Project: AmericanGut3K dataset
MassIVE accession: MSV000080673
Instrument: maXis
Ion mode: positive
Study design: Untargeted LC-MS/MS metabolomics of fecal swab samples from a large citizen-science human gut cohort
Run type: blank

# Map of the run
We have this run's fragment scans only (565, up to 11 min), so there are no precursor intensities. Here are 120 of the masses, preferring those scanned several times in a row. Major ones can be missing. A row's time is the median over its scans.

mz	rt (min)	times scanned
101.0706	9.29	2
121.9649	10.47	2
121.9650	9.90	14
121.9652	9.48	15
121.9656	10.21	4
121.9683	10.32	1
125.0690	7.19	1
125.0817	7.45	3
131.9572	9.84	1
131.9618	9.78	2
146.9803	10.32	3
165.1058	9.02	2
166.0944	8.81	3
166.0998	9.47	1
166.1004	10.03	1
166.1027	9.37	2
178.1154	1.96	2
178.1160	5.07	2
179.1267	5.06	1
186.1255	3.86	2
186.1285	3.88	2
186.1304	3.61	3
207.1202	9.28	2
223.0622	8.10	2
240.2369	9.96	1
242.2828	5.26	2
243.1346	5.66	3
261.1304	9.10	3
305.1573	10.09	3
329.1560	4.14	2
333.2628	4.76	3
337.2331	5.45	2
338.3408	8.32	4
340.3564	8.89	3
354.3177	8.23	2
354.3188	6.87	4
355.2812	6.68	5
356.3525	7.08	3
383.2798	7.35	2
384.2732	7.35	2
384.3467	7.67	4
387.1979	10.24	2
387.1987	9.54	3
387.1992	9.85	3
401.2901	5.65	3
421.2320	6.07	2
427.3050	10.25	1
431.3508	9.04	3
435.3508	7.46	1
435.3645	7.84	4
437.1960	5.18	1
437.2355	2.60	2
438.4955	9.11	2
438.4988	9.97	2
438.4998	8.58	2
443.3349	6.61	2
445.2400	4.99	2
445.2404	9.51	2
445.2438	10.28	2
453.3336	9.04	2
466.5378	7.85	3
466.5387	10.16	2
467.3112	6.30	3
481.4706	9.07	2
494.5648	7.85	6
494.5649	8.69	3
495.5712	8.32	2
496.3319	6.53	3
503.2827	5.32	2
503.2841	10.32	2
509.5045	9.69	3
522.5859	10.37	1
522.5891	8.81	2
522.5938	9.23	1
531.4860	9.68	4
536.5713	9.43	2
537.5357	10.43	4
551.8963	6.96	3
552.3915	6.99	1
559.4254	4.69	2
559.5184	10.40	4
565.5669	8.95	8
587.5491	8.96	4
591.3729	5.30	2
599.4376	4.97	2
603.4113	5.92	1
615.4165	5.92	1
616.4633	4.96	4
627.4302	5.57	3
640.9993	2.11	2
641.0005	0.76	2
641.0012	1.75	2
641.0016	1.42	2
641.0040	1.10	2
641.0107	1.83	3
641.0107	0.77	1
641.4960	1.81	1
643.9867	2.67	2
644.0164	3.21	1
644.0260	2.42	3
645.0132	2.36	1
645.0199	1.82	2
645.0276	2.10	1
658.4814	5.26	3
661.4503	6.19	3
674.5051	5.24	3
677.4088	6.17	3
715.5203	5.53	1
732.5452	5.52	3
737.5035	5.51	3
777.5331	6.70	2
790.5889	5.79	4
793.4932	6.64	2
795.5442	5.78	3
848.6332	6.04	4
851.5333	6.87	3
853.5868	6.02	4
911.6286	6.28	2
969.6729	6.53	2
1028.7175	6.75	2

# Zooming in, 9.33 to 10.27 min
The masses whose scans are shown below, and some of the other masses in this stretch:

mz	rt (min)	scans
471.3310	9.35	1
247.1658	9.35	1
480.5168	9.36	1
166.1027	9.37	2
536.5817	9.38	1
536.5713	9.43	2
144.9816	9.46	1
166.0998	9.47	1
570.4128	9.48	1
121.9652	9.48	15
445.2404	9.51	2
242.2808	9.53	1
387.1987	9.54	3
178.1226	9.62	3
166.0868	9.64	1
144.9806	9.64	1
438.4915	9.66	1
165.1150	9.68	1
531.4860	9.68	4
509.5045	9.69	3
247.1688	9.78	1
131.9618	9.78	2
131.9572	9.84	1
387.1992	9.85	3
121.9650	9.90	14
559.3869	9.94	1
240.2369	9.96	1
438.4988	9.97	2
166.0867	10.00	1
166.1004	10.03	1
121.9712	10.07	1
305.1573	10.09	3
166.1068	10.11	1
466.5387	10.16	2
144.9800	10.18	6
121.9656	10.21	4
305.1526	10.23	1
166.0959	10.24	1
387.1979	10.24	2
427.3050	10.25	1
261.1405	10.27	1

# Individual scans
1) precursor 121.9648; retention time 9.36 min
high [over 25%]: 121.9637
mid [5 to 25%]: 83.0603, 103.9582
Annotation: Likely inorganic or metal-containing ion. A better scan would help confirm this. (p = 0.58)

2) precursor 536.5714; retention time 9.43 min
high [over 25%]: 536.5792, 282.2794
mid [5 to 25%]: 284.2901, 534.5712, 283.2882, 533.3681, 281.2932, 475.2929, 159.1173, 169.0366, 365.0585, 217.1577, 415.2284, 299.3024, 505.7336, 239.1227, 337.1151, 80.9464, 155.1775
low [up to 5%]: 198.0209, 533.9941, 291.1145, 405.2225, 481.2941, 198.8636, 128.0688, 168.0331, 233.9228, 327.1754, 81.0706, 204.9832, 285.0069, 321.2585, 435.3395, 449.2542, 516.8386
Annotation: Low-mass fragments fit 159.1173 C12H15+, 81.0706 C6H9+.

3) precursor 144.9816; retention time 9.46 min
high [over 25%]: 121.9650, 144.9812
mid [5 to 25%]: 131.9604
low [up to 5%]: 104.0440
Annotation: Ion formula probably C2H7ClO3P+. Much of the strong signal is not assigned to this ion.

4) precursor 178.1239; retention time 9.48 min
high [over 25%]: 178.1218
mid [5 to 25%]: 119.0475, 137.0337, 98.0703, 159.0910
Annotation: Composition C11H16NO+; not identified further. A better scan would help confirm this.

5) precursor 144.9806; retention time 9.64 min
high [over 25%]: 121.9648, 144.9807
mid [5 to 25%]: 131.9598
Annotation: Likely inorganic or metal-containing ion. (p = 0.80)

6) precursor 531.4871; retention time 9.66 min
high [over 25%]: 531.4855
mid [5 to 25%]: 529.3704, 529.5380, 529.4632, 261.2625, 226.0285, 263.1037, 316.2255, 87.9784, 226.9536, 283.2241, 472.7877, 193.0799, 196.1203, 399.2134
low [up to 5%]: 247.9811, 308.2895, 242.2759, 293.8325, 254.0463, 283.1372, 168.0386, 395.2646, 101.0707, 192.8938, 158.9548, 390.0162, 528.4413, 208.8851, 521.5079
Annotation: Ion formula probably C32H64N2NaO2+. This ion alone may not settle the call.

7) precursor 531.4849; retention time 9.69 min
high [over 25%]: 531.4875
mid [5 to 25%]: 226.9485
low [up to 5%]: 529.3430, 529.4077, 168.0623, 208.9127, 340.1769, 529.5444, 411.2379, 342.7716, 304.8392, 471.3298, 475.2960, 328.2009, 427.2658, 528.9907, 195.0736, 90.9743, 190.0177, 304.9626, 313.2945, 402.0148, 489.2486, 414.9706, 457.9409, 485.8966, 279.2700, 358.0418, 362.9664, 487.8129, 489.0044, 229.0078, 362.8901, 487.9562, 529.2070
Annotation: Ion formula probably C32H64N2NaO2+. This ion alone may not settle the call.

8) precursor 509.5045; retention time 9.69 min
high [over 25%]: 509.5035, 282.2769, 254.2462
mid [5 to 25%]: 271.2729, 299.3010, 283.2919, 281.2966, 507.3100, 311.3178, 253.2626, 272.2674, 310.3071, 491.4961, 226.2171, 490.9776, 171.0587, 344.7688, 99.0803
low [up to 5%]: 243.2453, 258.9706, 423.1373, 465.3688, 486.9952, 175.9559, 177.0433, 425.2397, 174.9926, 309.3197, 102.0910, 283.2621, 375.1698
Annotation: Ion formula probably C32H65N2O2+. A better scan would help confirm this. (p = 0.78).
Ranked candidates for C32H64N2O2 [M+H]+: N-[2-(tetradecanoylamino)ethyl]hexadecanamide, CCCCCCCCCCCCCCCC(=O)NCCNC(=O)CCCCCCCCCCCCC, p=9%; N-[4-(tetradecanoylamino)butyl]tetradecanamide, CCCCCCCCCCCCCC(=O)NCCCCNC(=O)CCCCCCCCCCCCC, p=3%; other, p=88%

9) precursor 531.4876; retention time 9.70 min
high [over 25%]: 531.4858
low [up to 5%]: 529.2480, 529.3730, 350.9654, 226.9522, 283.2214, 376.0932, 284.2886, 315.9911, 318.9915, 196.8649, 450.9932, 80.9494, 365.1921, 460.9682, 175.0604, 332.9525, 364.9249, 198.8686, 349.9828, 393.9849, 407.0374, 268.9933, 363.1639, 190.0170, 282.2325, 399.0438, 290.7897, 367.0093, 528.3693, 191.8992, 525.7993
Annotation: Ion formula probably C32H64N2NaO2+. This ion alone may not settle the call.

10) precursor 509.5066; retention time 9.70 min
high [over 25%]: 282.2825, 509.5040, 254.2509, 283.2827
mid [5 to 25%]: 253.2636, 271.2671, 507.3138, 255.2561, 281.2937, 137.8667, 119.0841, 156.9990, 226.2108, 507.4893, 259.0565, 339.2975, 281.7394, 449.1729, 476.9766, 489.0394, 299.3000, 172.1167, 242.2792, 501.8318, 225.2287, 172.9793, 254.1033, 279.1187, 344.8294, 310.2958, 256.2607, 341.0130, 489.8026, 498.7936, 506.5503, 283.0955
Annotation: Ion formula probably C32H65N2O2+. A better scan would help confirm this.

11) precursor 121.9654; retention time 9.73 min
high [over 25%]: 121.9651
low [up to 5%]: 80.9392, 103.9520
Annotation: Likely inorganic or metal-containing ion. A better scan would help confirm this. (p = 0.52)

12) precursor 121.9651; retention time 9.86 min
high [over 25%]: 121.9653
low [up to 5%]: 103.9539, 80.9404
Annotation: Likely inorganic or metal-containing ion. A better scan would help confirm this. (p = 0.53)

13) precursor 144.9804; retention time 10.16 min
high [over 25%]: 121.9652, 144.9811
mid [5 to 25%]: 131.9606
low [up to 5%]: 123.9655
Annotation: Likely inorganic or metal-containing ion. (p = 0.80)

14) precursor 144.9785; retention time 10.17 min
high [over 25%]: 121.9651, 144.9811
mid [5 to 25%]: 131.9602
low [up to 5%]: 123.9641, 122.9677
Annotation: Likely inorganic or metal-containing ion. (p = 0.80)

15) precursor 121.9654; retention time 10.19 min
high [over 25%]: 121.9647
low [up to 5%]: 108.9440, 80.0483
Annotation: Likely inorganic or metal-containing ion. A better scan would help confirm this. (p = 0.56)

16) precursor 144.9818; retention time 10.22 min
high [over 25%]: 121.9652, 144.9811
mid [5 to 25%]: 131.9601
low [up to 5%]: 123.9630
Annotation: Likely inorganic or metal-containing ion. (p = 0.80)

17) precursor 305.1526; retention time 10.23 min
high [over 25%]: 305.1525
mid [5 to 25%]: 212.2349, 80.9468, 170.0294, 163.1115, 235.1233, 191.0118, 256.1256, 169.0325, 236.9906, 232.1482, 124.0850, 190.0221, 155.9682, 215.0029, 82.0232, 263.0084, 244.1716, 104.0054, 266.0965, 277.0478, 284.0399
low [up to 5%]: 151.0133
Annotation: Ion formula probably C16H22ClN4+. A better scan would help confirm this.

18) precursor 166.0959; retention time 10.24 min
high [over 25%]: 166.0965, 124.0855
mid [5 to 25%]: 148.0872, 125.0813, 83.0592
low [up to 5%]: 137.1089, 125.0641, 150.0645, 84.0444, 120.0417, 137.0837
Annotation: Precursor loses C2H2O to 124.0855. Low-mass fragments fit 125.0813 C5H9N4+, 84.0444 C4H6NO+.

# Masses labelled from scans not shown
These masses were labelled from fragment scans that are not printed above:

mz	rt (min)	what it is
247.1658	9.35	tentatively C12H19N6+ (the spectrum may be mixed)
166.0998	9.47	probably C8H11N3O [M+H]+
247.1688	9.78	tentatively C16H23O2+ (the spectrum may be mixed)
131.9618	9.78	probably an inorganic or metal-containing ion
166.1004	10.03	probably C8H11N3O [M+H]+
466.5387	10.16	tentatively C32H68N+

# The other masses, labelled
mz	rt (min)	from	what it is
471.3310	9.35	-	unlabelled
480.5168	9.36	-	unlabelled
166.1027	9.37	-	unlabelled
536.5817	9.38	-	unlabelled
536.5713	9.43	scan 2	unlabelled
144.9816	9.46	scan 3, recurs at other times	tentatively C2H7ClO3P+ (the spectrum may be mixed) (perhaps background, or a peak's tail)
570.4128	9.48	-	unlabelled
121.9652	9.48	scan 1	probably an inorganic or metal-containing ion
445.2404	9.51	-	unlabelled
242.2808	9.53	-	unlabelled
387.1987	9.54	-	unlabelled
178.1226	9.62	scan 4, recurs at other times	probably C11H16NO+ (perhaps background, or a peak's tail)
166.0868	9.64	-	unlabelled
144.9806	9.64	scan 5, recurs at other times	probably an inorganic or metal-containing ion (perhaps background, or a peak's tail)
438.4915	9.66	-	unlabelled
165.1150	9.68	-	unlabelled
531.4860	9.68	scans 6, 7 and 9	tentatively C32H64N2NaO2+
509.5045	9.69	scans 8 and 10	tentatively C32H65N2O2+
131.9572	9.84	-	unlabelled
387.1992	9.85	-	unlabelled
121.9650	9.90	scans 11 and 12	probably an inorganic or metal-containing ion
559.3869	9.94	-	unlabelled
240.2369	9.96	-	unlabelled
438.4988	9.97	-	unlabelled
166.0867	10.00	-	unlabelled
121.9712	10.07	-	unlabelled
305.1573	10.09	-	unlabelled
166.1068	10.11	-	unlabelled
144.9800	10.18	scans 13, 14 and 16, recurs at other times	probably an inorganic or metal-containing ion (perhaps background, or a peak's tail)
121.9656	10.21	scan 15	probably an inorganic or metal-containing ion
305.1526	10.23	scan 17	tentatively C16H22ClN4+
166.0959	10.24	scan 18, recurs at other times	unlabelled (perhaps background, or a peak's tail)
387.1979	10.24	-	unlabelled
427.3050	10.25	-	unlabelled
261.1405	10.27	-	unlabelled